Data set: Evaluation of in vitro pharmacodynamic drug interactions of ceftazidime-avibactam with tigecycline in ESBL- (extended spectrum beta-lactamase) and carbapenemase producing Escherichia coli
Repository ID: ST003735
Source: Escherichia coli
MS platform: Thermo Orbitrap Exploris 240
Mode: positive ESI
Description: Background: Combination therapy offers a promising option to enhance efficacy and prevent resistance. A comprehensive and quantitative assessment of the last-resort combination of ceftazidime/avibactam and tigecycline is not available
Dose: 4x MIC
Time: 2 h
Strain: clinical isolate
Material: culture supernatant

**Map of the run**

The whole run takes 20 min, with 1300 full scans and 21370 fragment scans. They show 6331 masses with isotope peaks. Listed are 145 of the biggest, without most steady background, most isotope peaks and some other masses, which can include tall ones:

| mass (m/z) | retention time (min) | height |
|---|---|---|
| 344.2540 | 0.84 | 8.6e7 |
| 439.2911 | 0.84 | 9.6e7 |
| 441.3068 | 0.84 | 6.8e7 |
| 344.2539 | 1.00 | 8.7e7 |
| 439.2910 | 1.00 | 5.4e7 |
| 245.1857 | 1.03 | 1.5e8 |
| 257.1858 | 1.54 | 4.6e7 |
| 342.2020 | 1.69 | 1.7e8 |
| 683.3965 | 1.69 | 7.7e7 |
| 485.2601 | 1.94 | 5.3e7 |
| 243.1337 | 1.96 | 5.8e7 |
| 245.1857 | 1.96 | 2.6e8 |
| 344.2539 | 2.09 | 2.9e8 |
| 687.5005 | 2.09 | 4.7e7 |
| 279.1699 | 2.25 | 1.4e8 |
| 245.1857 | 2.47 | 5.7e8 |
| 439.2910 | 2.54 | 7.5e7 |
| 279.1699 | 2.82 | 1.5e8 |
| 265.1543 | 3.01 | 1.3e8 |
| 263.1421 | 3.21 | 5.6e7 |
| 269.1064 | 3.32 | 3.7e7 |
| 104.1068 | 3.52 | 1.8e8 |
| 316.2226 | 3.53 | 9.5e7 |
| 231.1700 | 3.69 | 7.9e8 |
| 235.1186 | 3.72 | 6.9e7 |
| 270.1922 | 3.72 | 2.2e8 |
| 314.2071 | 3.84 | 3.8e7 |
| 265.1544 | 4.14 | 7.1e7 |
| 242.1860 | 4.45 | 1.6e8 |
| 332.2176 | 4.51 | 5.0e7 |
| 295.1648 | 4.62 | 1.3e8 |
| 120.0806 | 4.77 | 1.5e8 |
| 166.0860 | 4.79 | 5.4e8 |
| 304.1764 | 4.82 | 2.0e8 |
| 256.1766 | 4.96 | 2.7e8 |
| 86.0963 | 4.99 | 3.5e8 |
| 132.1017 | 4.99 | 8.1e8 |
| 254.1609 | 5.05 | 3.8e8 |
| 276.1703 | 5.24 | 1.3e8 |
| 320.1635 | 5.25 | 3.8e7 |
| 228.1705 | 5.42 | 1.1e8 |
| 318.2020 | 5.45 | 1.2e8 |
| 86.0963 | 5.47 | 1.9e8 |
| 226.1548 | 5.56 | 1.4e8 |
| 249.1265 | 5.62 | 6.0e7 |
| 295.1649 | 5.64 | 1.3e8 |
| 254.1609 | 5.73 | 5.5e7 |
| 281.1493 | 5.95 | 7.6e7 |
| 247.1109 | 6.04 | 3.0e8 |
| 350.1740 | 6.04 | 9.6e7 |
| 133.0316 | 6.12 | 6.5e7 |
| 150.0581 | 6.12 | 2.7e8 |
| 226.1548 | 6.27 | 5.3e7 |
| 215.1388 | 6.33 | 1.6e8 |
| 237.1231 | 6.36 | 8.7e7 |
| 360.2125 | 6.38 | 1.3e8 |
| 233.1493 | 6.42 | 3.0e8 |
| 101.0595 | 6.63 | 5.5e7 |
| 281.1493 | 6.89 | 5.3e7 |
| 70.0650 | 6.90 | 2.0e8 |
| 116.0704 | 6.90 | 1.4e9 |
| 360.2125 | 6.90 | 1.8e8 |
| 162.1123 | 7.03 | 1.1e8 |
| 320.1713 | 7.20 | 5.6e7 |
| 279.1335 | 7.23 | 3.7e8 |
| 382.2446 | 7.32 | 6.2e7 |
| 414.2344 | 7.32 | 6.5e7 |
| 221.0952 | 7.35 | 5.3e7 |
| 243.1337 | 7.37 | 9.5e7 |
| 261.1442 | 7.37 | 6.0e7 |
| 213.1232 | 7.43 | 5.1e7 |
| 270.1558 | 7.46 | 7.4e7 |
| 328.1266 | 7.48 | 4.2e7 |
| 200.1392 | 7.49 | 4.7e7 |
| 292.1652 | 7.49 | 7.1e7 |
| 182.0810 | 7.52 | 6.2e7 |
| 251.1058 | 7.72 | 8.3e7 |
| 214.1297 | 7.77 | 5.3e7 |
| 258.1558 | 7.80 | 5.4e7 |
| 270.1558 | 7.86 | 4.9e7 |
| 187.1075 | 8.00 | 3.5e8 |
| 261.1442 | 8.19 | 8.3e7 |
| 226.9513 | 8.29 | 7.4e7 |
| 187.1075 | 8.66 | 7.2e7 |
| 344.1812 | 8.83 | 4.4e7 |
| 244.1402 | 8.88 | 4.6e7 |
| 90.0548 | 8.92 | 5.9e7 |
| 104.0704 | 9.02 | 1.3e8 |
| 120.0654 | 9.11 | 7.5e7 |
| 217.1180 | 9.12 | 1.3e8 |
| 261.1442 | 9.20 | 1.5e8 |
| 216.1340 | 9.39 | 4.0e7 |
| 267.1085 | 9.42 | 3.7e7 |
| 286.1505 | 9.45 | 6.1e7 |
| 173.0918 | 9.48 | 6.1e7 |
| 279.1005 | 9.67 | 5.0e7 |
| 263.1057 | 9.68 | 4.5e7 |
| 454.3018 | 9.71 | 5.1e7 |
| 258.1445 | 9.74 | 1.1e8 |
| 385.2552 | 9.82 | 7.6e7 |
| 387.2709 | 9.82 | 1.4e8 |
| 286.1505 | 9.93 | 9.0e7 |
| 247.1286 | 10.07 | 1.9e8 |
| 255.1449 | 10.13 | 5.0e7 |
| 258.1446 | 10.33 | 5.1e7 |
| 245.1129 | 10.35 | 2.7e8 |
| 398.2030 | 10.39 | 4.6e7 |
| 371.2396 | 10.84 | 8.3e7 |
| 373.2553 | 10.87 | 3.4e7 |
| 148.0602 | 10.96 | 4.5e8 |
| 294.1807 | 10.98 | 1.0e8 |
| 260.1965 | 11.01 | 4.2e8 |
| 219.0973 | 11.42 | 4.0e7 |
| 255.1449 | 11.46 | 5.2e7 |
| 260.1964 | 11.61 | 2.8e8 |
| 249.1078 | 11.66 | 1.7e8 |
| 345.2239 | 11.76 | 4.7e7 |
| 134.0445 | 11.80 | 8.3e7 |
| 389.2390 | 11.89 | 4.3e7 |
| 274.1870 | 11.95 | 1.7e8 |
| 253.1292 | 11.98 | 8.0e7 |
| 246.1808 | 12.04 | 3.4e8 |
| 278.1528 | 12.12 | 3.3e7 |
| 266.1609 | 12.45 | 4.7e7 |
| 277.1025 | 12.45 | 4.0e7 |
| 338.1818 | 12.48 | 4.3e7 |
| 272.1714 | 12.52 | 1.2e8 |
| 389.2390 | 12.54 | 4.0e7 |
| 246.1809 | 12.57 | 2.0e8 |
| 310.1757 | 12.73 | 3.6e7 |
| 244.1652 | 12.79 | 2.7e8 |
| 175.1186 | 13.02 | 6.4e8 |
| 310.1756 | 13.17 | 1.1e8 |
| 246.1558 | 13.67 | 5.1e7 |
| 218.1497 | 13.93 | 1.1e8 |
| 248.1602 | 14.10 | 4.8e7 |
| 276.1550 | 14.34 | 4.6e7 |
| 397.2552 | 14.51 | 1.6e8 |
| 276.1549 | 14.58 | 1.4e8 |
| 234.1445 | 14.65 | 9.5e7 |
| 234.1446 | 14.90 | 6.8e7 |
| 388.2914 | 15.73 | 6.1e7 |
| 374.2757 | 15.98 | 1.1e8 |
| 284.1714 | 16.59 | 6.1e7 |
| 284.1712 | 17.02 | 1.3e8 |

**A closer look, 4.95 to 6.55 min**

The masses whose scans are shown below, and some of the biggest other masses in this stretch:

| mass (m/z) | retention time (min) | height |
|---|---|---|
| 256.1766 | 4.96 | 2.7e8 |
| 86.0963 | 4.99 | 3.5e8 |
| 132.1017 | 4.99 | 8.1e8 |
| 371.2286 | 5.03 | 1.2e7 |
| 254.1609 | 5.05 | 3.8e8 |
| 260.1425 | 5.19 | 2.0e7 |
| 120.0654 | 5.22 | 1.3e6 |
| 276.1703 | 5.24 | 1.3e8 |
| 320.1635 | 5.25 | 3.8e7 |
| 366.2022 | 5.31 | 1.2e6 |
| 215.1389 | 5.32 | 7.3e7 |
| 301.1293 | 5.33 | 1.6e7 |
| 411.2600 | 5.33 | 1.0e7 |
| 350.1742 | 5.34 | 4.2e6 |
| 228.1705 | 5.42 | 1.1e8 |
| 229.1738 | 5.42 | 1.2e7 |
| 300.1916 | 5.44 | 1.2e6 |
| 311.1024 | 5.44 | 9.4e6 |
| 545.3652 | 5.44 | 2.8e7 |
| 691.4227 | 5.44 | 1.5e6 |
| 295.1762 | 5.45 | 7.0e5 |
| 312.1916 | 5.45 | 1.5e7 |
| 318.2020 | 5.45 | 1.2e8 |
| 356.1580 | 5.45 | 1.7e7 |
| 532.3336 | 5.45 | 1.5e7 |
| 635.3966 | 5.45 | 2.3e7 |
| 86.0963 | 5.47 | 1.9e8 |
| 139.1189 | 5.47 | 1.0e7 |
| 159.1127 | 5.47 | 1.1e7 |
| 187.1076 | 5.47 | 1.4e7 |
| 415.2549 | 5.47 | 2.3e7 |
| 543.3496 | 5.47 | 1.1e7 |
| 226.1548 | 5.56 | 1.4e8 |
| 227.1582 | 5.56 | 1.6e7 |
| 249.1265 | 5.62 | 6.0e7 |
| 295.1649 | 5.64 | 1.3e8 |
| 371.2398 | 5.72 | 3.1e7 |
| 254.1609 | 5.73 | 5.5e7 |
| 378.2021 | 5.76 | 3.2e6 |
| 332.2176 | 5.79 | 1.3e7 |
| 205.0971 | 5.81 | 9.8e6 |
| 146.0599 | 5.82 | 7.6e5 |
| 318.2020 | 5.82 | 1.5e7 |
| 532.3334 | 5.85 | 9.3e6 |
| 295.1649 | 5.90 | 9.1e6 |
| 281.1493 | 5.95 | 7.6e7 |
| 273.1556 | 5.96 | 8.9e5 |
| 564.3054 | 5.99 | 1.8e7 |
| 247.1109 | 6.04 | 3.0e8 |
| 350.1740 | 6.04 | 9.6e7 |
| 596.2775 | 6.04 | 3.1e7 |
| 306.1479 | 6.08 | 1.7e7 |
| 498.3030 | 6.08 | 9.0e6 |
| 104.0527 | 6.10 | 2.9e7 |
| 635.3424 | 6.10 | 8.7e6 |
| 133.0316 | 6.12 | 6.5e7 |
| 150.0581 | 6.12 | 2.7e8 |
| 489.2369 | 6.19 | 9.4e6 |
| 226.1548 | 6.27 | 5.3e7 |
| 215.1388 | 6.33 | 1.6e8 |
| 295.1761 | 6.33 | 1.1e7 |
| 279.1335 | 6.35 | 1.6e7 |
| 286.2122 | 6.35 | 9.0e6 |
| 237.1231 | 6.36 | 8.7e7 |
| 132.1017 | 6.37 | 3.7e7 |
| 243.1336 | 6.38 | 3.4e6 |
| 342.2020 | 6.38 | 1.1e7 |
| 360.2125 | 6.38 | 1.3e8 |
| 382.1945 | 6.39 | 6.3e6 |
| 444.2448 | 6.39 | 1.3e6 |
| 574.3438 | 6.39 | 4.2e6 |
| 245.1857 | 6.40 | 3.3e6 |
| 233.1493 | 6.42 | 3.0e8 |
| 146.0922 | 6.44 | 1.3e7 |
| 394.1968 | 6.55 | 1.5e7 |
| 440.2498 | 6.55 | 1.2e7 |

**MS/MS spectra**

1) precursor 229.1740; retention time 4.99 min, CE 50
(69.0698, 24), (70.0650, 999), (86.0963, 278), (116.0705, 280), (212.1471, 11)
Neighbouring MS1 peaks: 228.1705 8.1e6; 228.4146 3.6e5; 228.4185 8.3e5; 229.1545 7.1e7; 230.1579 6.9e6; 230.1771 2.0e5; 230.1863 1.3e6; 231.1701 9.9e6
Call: Composition C11H22N3O2+; not identified further. The selected precursor is its M+1 isotope peak. (p = 0.91) The spectrum may be mixed.

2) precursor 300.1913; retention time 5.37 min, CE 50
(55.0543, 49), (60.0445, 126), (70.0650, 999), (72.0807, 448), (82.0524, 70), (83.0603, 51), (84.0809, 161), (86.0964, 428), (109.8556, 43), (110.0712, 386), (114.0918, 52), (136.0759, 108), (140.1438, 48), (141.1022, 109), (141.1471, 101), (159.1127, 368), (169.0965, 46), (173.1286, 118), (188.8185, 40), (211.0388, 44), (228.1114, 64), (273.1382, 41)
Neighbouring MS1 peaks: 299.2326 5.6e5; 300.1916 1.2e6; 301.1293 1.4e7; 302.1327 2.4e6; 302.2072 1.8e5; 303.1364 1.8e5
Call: Best ion formula, uncertain: C14H26N3O4+. (p = 0.79).
Peaks: m/z 55.0543 C4H7+; m/z 60.0445 C2H6NO+; m/z 70.0650 C4H8N+; m/z 72.0807 C4H10N+; m/z 83.0603 C4H7N2+; m/z 84.0809 C5H10N+; m/z 86.0964 C5H12N+; m/z 110.0712 C5H8N3+; m/z 114.0918 C6H12NO+; m/z 136.0759 C8H10NO+; m/z 140.1438 C9H18N+; m/z 141.1022 C7H13N2O+; m/z 159.1127 C7H15N2O2+; m/z 169.0965 C8H13N2O2+; m/z 173.1286 C8H17N2O2+

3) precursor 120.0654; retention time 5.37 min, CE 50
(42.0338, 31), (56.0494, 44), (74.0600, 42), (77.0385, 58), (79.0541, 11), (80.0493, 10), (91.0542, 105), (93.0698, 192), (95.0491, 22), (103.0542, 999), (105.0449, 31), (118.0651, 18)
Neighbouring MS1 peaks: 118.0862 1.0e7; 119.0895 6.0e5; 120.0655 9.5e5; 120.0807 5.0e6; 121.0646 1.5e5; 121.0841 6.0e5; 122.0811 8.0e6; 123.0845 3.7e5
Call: Composition C4H10NO3+; not identified further. The spectrum may be mixed.

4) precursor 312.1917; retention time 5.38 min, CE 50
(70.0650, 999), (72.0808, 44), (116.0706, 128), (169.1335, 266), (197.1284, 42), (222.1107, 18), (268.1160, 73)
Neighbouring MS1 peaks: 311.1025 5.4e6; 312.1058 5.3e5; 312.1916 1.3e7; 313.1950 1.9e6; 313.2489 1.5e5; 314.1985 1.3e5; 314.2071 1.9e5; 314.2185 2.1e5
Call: [M+H]+ of C15H25N3O4; a weak lead is Pro-Val-Pro, CC(C)C(NC(=O)C1CCCN1)C(=O)N1CCCC1C(=O)O or something close to it. (p = 0.64).
Peaks: m/z 70.0650 C4H8N+; m/z 72.0808 C4H10N+; m/z 116.0706 C5H10NO2+; m/z 169.1335 C9H17N2O+; m/z 197.1284 C10H17N2O2+

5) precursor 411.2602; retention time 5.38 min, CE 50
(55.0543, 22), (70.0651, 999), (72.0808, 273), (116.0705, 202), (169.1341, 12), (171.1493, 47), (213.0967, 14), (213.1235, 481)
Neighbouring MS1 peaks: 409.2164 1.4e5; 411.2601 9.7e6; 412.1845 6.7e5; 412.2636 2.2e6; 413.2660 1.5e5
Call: [M+H]+ of C20H34N4O5; a weak lead is CC(C)C(N)C(=O)NC(C(=O)N1CCCC1C(=O)N1CCCC1C(=O)O)C(C)C or something close to it. (p = 0.56).
Peaks: m/z 70.0651 C4H8N+; m/z 72.0808 C4H10N+; m/z 116.0705 C5H10NO2+; m/z 171.1493 C9H19N2O+; m/z 213.1235 C10H17N2O3+

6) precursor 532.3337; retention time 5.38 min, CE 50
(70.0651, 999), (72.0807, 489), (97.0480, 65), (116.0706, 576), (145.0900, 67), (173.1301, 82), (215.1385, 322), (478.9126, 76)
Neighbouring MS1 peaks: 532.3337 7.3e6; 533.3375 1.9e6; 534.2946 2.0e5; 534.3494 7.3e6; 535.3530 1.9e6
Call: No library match. Formula: undetermined. Low-mass fragments fit 116.0706 C5H10NO2+, 72.0807 C4H10N+, 70.0651 C4H8N+.

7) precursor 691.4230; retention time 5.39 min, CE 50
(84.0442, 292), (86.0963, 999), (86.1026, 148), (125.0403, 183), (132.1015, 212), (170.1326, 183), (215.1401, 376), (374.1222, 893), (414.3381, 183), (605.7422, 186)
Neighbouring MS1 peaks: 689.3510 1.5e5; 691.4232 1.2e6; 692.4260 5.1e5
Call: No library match. Formula: undetermined. Low-mass fragments fit 132.1015 C6H14NO2+, 86.0963 C5H12N+, 84.0442 C4H6NO+.

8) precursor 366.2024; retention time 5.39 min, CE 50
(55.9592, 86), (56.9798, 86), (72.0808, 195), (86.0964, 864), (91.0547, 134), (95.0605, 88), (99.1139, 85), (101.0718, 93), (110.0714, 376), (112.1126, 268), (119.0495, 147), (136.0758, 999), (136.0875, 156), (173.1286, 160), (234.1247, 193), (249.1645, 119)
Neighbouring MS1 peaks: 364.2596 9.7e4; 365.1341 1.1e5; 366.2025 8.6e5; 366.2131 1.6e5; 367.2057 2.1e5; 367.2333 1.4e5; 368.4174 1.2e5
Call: [M+H]+ of C18H27N3O5; a weak lead is Tyr-Ala-Ile, CCC(C)C(NC(=O)C(C)NC(=O)C(N)Cc1ccc(O)cc1)C(=O)O or something close to it. (p = 0.50).
Peaks: m/z 72.0808 C4H10N+; m/z 86.0964 C5H12N+; m/z 91.0547 C7H7+; m/z 95.0605 C5H7N2+; m/z 101.0718 C4H9N2O+; m/z 110.0714 C5H8N3+; m/z 112.1126 C7H14N+; m/z 119.0495 C8H7O+; m/z 136.0758 C8H10NO+; m/z 136.0875 C7H10N3+; m/z 173.1286 C8H17N2O2+; m/z 234.1247 C14H18O3+•

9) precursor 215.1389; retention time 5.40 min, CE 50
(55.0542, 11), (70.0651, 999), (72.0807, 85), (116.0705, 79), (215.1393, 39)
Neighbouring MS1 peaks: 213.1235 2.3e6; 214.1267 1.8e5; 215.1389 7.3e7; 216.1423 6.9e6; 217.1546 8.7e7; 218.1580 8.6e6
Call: Likely H-Pro-Val-OH, CC(C)C(NC(=O)C1CCCN1)C(=O)O or a close isomer (C10H18N2O3, [M+H]+). (p = 0.78).
Peaks: m/z 70.0651 C4H8N+; m/z 72.0807 C4H10N+; m/z 116.0705 C5H10NO2+ loss of C5H9NO; m/z 215.1393 precursor

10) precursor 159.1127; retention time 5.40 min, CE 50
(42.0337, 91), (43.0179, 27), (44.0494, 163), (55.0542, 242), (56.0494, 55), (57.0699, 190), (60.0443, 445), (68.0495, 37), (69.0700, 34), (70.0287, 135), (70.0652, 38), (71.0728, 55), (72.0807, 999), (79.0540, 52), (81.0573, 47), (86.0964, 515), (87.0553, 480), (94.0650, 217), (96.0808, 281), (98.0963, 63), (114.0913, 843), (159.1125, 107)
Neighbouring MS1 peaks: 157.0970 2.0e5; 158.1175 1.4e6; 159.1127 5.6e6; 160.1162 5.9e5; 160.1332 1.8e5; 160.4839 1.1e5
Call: Likely formula C7H14N2O2 ([M+H]+, ion C7H15N2O2+). (p = 0.76). Likely class: Carboxylic acids and derivatives.
Peaks: m/z 42.0337 C2H4N+; m/z 44.0494 C2H6N+; m/z 55.0542 C4H7+; m/z 56.0494 C3H6N+; m/z 57.0699 C4H9+; m/z 60.0443 C2H6NO+ loss of C5H9NO; m/z 70.0287 C3H4NO+ loss of C4H11NO; m/z 72.0807 C4H10N+ loss of C3H5NO2; m/z 79.0540 C6H7+; m/z 86.0964 C5H12N+ loss of C2H3NO2; m/z 87.0553 C3H7N2O+ loss of C4H8O; m/z 94.0650 C6H8N+; m/z 96.0808 C6H10N+ loss of CH5NO2; m/z 98.0963 C6H12N+ loss of CH3NO2; m/z 114.0913 C6H12NO+ loss of CH3NO; m/z 159.1125 precursor

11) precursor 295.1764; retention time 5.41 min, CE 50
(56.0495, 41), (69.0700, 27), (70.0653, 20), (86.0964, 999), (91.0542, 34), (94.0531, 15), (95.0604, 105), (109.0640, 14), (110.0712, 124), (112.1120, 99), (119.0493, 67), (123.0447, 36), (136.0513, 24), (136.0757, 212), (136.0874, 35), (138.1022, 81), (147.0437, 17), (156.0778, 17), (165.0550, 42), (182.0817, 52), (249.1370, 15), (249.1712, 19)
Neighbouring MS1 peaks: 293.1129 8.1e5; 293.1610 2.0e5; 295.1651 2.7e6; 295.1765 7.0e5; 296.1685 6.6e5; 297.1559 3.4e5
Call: Best ion formula, uncertain: C14H23N4O3+. This ion alone may not settle the call. (p = 0.69) The spectrum may be mixed.
Peaks: m/z 56.0495 C3H6N+; m/z 86.0964 C5H12N+; m/z 95.0604 C5H7N2+; m/z 110.0712 C5H8N3+; m/z 112.1120 C7H14N+; m/z 119.0493 C8H7O+; m/z 136.0757 C8H10NO+; m/z 138.1022 C7H12N3+; m/z 165.0550 C9H9O3+; m/z 182.0817 C9H12NO3+

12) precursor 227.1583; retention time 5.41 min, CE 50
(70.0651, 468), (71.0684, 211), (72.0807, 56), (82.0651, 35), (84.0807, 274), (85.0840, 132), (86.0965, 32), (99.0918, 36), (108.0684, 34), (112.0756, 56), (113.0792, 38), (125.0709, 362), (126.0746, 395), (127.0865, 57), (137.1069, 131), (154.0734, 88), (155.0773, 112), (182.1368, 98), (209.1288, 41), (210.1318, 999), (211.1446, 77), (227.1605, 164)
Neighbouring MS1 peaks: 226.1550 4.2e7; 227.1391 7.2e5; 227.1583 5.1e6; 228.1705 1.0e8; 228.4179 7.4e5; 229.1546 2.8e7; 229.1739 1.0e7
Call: Composition C11H20N3O2+; not identified further. The selected precursor is its M+1 isotope peak.

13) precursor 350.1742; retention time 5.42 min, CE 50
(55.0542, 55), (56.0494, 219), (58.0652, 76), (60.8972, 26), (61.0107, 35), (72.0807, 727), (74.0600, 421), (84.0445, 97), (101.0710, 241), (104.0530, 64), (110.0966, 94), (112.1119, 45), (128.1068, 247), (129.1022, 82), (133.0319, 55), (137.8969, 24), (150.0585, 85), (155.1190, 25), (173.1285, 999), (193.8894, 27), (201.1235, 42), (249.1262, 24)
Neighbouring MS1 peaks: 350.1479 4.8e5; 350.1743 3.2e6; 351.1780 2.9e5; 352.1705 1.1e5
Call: [M+H]+ of C14H27N3O5S; a weak lead is Thr-Val-Met, CSCCC(NC(=O)C(NC(=O)C(N)C(C)O)C(C)C)C(=O)O or something close to it. (p = 0.68).
Peaks: m/z 55.0542 C4H7+; m/z 56.0494 C3H6N+; m/z 58.0652 C3H8N+; m/z 72.0807 C4H10N+; m/z 74.0600 C3H8NO+; m/z 84.0445 C4H6NO+; m/z 101.0710 C4H9N2O+; m/z 104.0530 C4H10NS+; m/z 110.0966 C7H12N+; m/z 112.1119 C7H14N+; m/z 128.1068 C7H14NO+; m/z 129.1022 C6H13N2O+; m/z 133.0319 C5H9O2S+; m/z 150.0585 C5H12NO2S+; m/z 173.1285 C8H17N2O2+; m/z 201.1235 C9H17N2O3+

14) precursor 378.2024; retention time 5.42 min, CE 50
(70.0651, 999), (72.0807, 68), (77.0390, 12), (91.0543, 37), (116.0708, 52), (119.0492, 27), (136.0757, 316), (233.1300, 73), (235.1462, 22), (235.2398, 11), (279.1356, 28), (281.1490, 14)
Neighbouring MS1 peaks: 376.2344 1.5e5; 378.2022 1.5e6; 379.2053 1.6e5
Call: [M+H]+ of C19H27N3O5; a weak lead is Pro-Tyr-Val, CC(C)C(NC(=O)C(Cc1ccc(O)cc1)NC(=O)C1CCCN1)C(=O)O or something close to it. (p = 0.52).
Ranked candidates for C19H27N3O5 [M+H]+: Pro-Tyr-Val, CC(C)C(NC(=O)C(Cc1ccc(O)cc1)NC(=O)C1CCCN1)C(=O)O 0.20; Val-Tyr-Pro, CC(C)C(N)C(=O)NC(Cc1ccc(O)cc1)C(=O)N1CCCC1C(=O)O 0.07; Tyr-Val-Pro, CC(C)C(NC(=O)C(N)Cc1ccc(O)cc1)C(=O)N1CCCC1C(=O)O 0.06; none of these 0.67
Peaks: m/z 70.0651 C4H8N+; m/z 72.0807 C4H10N+; m/z 116.0708 C5H10NO2+; m/z 136.0757 C8H10NO+

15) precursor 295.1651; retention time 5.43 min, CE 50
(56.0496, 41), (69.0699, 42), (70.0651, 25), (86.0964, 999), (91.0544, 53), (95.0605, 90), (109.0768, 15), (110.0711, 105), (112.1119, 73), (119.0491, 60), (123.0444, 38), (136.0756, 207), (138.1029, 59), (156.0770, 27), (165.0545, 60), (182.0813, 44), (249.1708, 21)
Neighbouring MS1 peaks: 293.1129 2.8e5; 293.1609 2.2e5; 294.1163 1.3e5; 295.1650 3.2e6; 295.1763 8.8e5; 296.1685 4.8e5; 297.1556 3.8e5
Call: [M+H]+ of C15H22N2O4; a weak lead is H-Tyr-Ile-OH, CCC(C)C(NC(=O)C(N)Cc1ccc(O)cc1)C(=O)O or something close to it. (p = 0.56). Likely class: Carboxylic acids and derivatives.
Ranked candidates for C15H22N2O4 [M+H]+: H-Tyr-Ile-OH, CCC(C)C(NC(=O)C(N)Cc1ccc(O)cc1)C(=O)O 0.23; H-Tyr-Leu-OH, CC(C)CC(NC(=O)C(N)Cc1ccc(O)cc1)C(=O)O 0.07; none of these 0.70
Peaks: m/z 56.0496 C3H6N+; m/z 69.0699 C5H9+; m/z 86.0964 C5H12N+; m/z 91.0544 C7H7+; m/z 95.0605 C5H7N2+; m/z 112.1119 C7H14N+; m/z 119.0491 C8H7O+; m/z 136.0756 C8H10NO+; m/z 165.0545 C9H9O3+; m/z 182.0813 C9H12NO3+

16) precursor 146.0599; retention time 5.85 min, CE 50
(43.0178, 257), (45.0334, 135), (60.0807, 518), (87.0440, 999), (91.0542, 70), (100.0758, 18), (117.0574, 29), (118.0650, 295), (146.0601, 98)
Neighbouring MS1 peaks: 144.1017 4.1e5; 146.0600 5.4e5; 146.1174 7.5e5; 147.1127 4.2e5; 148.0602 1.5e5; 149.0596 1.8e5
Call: Composition C9H8NO+; not identified further. Possibly formed in the source. Much of the strong signal is not assigned to this ion. The spectrum may be mixed.

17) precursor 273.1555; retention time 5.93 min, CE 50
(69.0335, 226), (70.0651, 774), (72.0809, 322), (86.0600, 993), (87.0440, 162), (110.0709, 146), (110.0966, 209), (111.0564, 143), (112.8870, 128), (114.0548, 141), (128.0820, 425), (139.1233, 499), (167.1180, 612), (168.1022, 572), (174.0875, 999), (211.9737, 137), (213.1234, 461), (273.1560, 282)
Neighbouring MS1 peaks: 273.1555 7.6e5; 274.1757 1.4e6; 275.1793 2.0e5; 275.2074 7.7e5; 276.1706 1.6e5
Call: Likely formula C11H20N4O4 ([M+H]+, ion C11H21N4O4+). (p = 0.97).
Peaks: m/z 69.0335 C4H5O+; m/z 70.0651 C4H8N+; m/z 72.0809 C4H10N+; m/z 86.0600 C4H8NO+; m/z 87.0440 C4H7O2+; m/z 110.0709 C5H8N3+; m/z 110.0966 C7H12N+; m/z 114.0548 C5H8NO2+; m/z 128.0820 C5H10N3O+; m/z 139.1233 C8H15N2+; m/z 167.1180 C9H15N2O+; m/z 168.1022 C9H14NO2+; m/z 174.0875 C6H12N3O3+ loss of C5H9NO; m/z 213.1234 C10H17N2O3+ loss of CH4N2O; m/z 273.1560 precursor

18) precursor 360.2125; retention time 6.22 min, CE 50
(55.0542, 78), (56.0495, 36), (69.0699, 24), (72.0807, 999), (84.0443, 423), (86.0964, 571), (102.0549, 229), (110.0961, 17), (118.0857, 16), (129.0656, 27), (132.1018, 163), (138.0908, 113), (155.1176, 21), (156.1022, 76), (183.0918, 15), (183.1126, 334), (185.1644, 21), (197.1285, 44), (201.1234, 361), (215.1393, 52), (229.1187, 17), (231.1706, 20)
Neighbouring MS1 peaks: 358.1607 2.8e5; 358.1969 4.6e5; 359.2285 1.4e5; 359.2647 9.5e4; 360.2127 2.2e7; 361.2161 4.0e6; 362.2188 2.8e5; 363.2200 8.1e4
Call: [M+H]+ of C16H29N3O6; a weak lead is Glu-Val-Leu, CC(C)CC(NC(=O)C(NC(=O)C(N)CCC(=O)O)C(C)C)C(=O)O or something close to it. (p = 0.52).
Peaks: m/z 55.0542 C4H7+; m/z 72.0807 C4H10N+; m/z 84.0443 C4H6NO+; m/z 86.0964 C5H12N+; m/z 102.0549 C4H8NO2+; m/z 132.1018 C6H14NO2+; m/z 138.0908 C8H12NO+; m/z 156.1022 C8H14NO2+; m/z 183.1126 C9H15N2O2+; m/z 197.1285 C10H17N2O2+; m/z 201.1234 C9H17N2O3+; m/z 215.1393 C10H19N2O3+

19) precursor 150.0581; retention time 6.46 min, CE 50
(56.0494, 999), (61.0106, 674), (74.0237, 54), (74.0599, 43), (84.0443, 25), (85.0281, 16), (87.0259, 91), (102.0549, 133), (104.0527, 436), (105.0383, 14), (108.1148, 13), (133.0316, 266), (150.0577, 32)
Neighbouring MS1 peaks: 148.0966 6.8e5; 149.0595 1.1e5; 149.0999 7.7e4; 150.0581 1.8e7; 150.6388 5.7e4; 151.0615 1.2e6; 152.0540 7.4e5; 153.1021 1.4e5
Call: Level 2: Methionine | C5H11NO2S | [M+H]+ | CSCCC(N)C(=O)O.
Peaks: m/z 56.0494 C3H6N+ loss of C2H6O2S; m/z 61.0106 C2H5S+ loss of C3H7NO2; m/z 74.0237 C2H4NO2+ loss of C3H8S; m/z 74.0599 C3H8NO+ loss of C2H4OS; m/z 84.0443 C4H6NO+; m/z 85.0281 C4H5O2+; m/z 87.0259 C4H7S+ loss of CH5NO2; m/z 102.0549 C4H8NO2+ loss of CH4S; m/z 104.0527 C4H10NS+ loss of CH2O2; m/z 133.0316 C5H9O2S+ loss of NH3; m/z 150.0577 precursor

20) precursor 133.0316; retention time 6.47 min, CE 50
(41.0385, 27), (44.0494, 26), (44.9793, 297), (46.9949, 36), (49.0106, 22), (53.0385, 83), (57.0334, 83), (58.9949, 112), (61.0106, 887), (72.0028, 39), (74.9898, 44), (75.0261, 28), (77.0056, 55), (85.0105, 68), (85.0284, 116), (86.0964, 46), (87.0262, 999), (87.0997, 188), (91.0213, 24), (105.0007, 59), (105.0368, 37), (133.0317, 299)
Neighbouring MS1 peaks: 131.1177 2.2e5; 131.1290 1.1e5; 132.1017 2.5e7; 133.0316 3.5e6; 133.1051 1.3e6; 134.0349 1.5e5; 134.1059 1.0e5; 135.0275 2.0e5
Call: Comes out with scan 19, and together they fit one molecule, C5H11NO2S, as [M+H]+ there and [M+H-NH3]+ here. That would make the ion C5H9O2S+.
Peaks: m/z 44.9793 CHS+ loss of C4H8O2; m/z 53.0385 C4H5+ loss of CH4O2S; m/z 57.0334 C3H5O+ loss of C2H4OS; m/z 58.9949 C2H3S+ loss of C3H6O2; m/z 61.0106 C2H5S+ loss of C3H4O2; m/z 74.9898 C2H3OS+ loss of C3H6O; m/z 77.0056 C2H5OS+ loss of C3H4O; m/z 85.0105 C4H5S+ loss of CH4O2; m/z 85.0284 C4H5O2+ loss of CH4S; m/z 87.0262 C4H7S+ loss of CH2O2; m/z 105.0007 C3H5O2S+ loss of C2H4; m/z 133.0317 precursor

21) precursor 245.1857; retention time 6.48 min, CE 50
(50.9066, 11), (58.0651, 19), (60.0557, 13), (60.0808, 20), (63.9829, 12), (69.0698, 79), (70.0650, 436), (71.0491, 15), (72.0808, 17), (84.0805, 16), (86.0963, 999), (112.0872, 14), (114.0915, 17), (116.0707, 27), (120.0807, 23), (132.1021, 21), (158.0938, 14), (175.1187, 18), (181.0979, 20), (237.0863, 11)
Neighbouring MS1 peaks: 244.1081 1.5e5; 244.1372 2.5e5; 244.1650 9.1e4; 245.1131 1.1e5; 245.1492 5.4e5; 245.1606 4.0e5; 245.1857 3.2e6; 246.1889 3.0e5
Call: Likely formula C12H24N2O3 ([M+H]+, ion C12H25N2O3+). (p = 0.95).
Peaks: m/z 69.0698 C5H9+; m/z 70.0650 C4H8N+; m/z 86.0963 C5H12N+

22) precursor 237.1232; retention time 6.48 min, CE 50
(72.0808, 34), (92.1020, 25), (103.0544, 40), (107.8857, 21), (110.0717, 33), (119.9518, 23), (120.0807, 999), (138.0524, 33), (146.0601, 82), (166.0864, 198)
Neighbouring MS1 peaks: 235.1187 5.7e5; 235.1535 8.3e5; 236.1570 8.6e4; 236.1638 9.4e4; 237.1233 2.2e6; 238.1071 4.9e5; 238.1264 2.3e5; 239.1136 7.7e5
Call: Likely formula C12H16N2O3 ([M+H]+, ion C12H17N2O3+). (p = 0.98).
Ranked candidates for C12H16N2O3 [M+H]+: 2-(ethylcarbamoylamino)-3-phenylpropanoic acid, CCNC(=O)NC(Cc1ccccc1)C(=O)O 0.14; Ala-phe, CC(N)C(=O)NC(Cc1ccccc1)C(=O)O 0.11; beta-Ala-Phe, NCCC(=O)NC(Cc1ccccc1)C(=O)O 0.05; none of these 0.70
Peaks: m/z 120.0807 C8H10N+; m/z 146.0601 C9H8NO+ loss of C3H9NO2; m/z 166.0864 C9H12NO2+ loss of C3H5NO

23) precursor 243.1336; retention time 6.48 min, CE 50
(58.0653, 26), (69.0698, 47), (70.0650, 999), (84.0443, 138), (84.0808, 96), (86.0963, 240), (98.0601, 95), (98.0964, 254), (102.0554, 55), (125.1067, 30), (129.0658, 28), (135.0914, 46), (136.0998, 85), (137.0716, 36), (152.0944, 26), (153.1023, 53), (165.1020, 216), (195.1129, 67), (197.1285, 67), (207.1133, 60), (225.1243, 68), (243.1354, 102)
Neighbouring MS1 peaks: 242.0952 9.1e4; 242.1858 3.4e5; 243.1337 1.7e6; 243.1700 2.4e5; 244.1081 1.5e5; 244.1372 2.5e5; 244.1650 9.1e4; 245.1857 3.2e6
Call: Composition C11H19N2O4+; not identified further. (p = 0.99).
Ranked candidates for C11H18N2O4 [M+H]+: CC(C)CC1NC(=O)C(CCC(=O)O)NC1=O 0.13; 3-(5-butan-2-yl-3,6-dioxopiperazin-2-yl)propanoic acid, CCC(C)C1NC(=O)C(CCC(=O)O)NC1=O 0.09; Matsudipeptide B, CCC(C)C1NC(=O)C2(OO)CCCN2C1=O 0.07; Actinozine A, CC(C)CC1NC(=O)C2(OO)CCCN2C1=O 0.04; none of these 0.67
Peaks: m/z 69.0698 C5H9+; m/z 70.0650 C4H8N+; m/z 84.0443 C4H6NO+; m/z 84.0808 C5H10N+; m/z 86.0963 C5H12N+; m/z 98.0601 C5H8NO+; m/z 98.0964 C6H12N+; m/z 102.0554 C4H8NO2+; m/z 135.0914 C8H11N2+; m/z 153.1023 C8H13N2O+ loss of C3H6O3; m/z 165.1020 C9H13N2O+ loss of C2H6O3; m/z 195.1129 C10H15N2O2+ loss of CH4O2; m/z 197.1285 C10H17N2O2+ loss of CH2O2; m/z 207.1133 C11H15N2O2+ loss of 2 H2O; m/z 243.1354 precursor

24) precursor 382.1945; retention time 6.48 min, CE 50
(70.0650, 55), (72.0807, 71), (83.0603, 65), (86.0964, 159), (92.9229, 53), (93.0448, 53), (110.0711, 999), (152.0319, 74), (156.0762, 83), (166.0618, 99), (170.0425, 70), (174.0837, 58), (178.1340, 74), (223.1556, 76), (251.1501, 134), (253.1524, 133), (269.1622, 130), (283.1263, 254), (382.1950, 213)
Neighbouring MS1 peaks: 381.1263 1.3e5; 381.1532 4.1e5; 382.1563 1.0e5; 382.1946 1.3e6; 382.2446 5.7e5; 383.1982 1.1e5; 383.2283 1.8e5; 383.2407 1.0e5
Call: This mass peaks at the same time as that of scan 18, and together they fit one molecule, C16H29N3O6, as [M+H]+ there and [M+Na]+ here. The ion is then C16H29N3NaO6+.
Peaks: m/z 70.0650 C4H8N+; m/z 72.0807 C4H10N+; m/z 83.0603 C4H7N2+; m/z 86.0964 C5H12N+; m/z 93.0448 C5H5N2+; m/z 110.0711 C5H8N3+; m/z 152.0319 C5H7NNaO3+; m/z 156.0762 C6H10N3O2+; m/z 170.0425 C5H9NNaO4+; m/z 178.1340 C10H16N3+; m/z 253.1524 C11H22N2NaO3+; m/z 283.1263 C11H20N2NaO5+ loss of C5H9NO; m/z 382.1950 precursor

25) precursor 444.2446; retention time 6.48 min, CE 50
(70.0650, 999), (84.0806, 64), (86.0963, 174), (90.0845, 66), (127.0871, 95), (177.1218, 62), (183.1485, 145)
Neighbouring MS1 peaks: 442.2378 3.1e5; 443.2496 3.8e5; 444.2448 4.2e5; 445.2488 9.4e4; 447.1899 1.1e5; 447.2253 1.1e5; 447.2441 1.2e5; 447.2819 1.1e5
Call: Likely formula C19H33N5O7 ([M+H]+, ion C19H34N5O7+). (p = 0.98).
Peaks: m/z 70.0650 C4H8N+; m/z 84.0806 C5H10N+; m/z 86.0963 C5H12N+; m/z 127.0871 C6H11N2O+; m/z 183.1485 C10H19N2O+

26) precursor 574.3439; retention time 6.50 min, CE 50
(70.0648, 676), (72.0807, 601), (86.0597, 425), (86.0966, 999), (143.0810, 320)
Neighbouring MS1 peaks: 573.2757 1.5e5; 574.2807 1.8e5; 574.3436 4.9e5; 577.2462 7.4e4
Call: Composition C26H48N5O9+; not identified further. This ion alone may not settle the call. (p = 0.93).
Peaks: m/z 70.0648 C4H8N+; m/z 72.0807 C4H10N+; m/z 86.0597 C4H8NO+; m/z 86.0966 C5H12N+; m/z 143.0810 C6H11N2O2+

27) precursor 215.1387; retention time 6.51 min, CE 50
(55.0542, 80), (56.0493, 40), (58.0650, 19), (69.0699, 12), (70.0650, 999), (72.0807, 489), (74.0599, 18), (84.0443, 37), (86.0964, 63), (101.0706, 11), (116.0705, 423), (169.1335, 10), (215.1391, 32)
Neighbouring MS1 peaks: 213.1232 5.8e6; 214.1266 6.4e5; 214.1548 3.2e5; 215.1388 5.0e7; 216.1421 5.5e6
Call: Level 3: C10H18N2O3 | [M+H]+ | H-Pro-Val-OH or isomer | CC(C)C(NC(=O)C1CCCN1)C(=O)O.
Peaks: m/z 55.0542 C4H7+; m/z 69.0699 C5H9+; m/z 70.0650 C4H8N+; m/z 72.0807 C4H10N+; m/z 74.0599 C3H8NO+; m/z 84.0443 C4H6NO+; m/z 86.0964 C5H12N+; m/z 116.0705 C5H10NO2+ loss of C5H9NO; m/z 169.1335 C9H17N2O+ loss of CH2O2; m/z 215.1391 precursor

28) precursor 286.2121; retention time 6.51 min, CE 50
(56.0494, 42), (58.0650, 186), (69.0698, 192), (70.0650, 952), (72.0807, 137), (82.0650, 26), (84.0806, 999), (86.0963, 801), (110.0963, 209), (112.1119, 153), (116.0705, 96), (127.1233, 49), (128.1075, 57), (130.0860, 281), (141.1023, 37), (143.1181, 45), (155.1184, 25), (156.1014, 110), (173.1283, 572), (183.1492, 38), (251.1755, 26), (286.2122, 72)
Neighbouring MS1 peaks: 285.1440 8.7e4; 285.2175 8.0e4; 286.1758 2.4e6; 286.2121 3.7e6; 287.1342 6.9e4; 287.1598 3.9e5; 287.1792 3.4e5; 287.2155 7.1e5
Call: Best ion formula, uncertain: C14H28N3O3+. (p = 0.82).
Peaks: m/z 56.0494 C3H6N+; m/z 58.0650 C3H8N+; m/z 69.0698 C5H9+; m/z 70.0650 C4H8N+; m/z 72.0807 C4H10N+; m/z 84.0806 C5H10N+; m/z 86.0963 C5H12N+; m/z 110.0963 C7H12N+; m/z 112.1119 C7H14N+; m/z 116.0705 C5H10NO2+; m/z 127.1233 C7H15N2+; m/z 128.1075 C7H14NO+; m/z 130.0860 C6H12NO2+; m/z 143.1181 C7H15N2O+; m/z 156.1014 C8H14NO2+; m/z 173.1283 C8H17N2O2+; m/z 286.2122 precursor

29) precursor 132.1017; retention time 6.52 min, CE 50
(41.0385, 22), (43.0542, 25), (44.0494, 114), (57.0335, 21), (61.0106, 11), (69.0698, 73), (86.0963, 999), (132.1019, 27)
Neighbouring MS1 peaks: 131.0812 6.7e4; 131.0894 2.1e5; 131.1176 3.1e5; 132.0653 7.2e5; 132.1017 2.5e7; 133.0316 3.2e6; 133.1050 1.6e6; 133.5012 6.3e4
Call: C6H13NO2, [M+H]+: Leucine or an isomer (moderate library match). CC(C)CC(N)C(=O)O The spectrum does not separate it from Norleucine (CCCCC(N)C(=O)O).
Peaks: m/z 41.0385 C3H5+ loss of C3H9NO2; m/z 43.0542 C3H7+ loss of C3H7NO2; m/z 44.0494 C2H6N+ loss of C4H8O2; m/z 69.0698 C5H9+ loss of CH5NO2; m/z 86.0963 C5H12N+ loss of CH2O2; m/z 132.1019 precursor

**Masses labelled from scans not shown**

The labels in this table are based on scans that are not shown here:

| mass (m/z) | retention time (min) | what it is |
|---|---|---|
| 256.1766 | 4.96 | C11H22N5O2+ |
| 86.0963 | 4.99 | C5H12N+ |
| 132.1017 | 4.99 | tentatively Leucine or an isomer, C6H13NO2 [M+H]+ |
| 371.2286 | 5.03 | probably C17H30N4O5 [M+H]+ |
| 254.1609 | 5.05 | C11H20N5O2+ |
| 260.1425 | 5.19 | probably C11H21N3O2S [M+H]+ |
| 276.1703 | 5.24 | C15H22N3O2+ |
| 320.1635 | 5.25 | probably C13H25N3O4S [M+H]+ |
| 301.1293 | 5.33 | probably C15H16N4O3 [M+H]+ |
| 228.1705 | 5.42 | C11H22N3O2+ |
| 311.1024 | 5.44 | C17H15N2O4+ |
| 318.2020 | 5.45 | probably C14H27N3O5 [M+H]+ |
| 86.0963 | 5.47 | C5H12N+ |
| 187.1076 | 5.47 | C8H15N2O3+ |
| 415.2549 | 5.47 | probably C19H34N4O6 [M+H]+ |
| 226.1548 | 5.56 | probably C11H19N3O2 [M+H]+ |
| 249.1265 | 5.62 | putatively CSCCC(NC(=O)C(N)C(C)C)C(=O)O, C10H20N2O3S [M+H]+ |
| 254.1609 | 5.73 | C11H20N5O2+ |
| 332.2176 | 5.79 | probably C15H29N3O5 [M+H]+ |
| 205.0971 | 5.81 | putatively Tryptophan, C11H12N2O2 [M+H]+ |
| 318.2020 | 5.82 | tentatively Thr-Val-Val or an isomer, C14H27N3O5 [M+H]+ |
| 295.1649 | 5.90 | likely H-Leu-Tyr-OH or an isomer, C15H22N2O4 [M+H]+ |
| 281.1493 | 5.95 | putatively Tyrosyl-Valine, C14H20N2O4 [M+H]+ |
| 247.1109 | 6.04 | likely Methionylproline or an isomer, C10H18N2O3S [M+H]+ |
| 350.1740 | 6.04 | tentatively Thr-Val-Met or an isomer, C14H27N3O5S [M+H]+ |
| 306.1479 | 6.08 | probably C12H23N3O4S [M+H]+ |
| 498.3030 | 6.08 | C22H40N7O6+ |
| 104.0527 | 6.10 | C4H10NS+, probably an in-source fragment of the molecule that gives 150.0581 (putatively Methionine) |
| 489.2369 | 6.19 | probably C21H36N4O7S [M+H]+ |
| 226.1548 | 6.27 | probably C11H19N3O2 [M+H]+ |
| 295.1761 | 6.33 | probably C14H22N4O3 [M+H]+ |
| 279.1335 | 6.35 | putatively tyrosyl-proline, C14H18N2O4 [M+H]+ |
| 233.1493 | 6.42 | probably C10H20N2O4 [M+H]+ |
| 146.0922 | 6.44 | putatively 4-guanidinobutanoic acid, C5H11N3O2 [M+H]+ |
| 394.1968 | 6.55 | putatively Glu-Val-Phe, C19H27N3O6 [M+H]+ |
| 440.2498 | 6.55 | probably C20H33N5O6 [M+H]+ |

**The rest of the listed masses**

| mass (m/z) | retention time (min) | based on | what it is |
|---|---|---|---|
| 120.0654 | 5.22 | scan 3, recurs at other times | probably C4H10NO3+ (the spectrum may be mixed) (perhaps background, or a peak's tail) |
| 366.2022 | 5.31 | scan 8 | tentatively Tyr-Ala-Ile or an isomer, C18H27N3O5 [M+H]+ |
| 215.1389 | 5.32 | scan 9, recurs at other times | likely H-Pro-Val-OH or an isomer, C10H18N2O3 [M+H]+ (perhaps background, or a peak's tail) |
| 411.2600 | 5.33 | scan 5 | tentatively CC(C)C(N)C(=O)NC(C(=O)N1CCCC1C(=O)N1CCCC1C(=O)O)C(C)C or an isomer, C20H34N4O5 [M+H]+ |
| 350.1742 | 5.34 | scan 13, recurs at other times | tentatively Thr-Val-Met or an isomer, C14H27N3O5S [M+H]+ (perhaps background, or a peak's tail) |
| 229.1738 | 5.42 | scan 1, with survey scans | probably an isotope peak of 228.1705 |
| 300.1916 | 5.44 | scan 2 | tentatively C14H26N3O4+ |
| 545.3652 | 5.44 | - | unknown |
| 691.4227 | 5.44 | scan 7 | unknown |
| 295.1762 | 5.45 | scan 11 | tentatively C14H23N4O3+ (the spectrum may be mixed) |
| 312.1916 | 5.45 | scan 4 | tentatively Pro-Val-Pro or an isomer, C15H25N3O4 [M+H]+ |
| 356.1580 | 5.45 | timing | probably [M+K]+ of the molecule that gives 318.2020 (C14H27N3O5) |
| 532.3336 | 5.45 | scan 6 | unknown |
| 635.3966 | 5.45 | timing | probably [2M+H]+ of the molecule that gives 318.2020 (C14H27N3O5) |
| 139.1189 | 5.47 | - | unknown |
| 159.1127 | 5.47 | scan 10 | probably C7H14N2O2 [M+H]+ |
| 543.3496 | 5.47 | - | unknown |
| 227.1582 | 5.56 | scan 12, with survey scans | probably an isotope peak of 226.1548 |
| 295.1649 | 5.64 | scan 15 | tentatively H-Tyr-Ile-OH or an isomer, C15H22N2O4 [M+H]+ |
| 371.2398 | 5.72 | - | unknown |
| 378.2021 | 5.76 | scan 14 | tentatively Pro-Tyr-Val or an isomer, C19H27N3O5 [M+H]+ |
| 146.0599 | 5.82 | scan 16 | probably C9H8NO+ (the spectrum may be mixed) |
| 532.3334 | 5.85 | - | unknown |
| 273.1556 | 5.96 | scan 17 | probably C11H20N4O4 [M+H]+ |
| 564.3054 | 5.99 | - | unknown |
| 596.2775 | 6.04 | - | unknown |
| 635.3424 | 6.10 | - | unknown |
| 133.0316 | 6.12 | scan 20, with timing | probably [M+H-NH3]+ of the molecule that gives 150.0581 (putatively Methionine) |
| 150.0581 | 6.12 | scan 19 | putatively Methionine, C5H11NO2S [M+H]+ |
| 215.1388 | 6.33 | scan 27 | tentatively H-Pro-Val-OH or an isomer, C10H18N2O3 [M+H]+ |
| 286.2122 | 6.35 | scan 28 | tentatively C14H28N3O3+ |
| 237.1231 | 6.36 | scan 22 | probably C12H16N2O3 [M+H]+ |
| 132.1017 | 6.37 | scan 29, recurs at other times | tentatively Leucine or an isomer, C6H13NO2 [M+H]+ (perhaps background, or a peak's tail) |
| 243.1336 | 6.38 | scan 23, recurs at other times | C11H19N2O4+ (perhaps background, or a peak's tail) |
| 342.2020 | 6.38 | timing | probably [M+H-H2O]+ of the molecule that gives 360.2125 (tentatively Glu-Val-Leu or an isomer) |
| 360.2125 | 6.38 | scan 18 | tentatively Glu-Val-Leu or an isomer, C16H29N3O6 [M+H]+ |
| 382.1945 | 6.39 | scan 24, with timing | probably [M+Na]+ of the molecule that gives 360.2125 (tentatively Glu-Val-Leu or an isomer) |
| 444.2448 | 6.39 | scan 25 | probably C19H33N5O7 [M+H]+ |
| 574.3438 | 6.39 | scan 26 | probably C26H48N5O9+ |
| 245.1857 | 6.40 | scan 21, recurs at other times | probably C12H24N2O3 [M+H]+ (perhaps background, or a peak's tail) |

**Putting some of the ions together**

- At 5.45 min, 3 masses probably come from one molecule, C14H27N3O5: 318.2020 [M+H]+, 356.1580 [M+K]+ and 635.3966 [2M+H]+.
- At 6.12 min, 3 masses probably come from one molecule, putatively Methionine (C5H11NO2S): 150.0581 [M+H]+, 133.0316 [M+H-NH3]+ and 104.0527 fragment.
- At 6.38 min, 3 masses probably come from one molecule, tentatively Glu-Val-Leu or an isomer (C16H29N3O6): 360.2125 [M+H]+, 382.1945 [M+Na]+ and 342.2020 [M+H-H2O]+.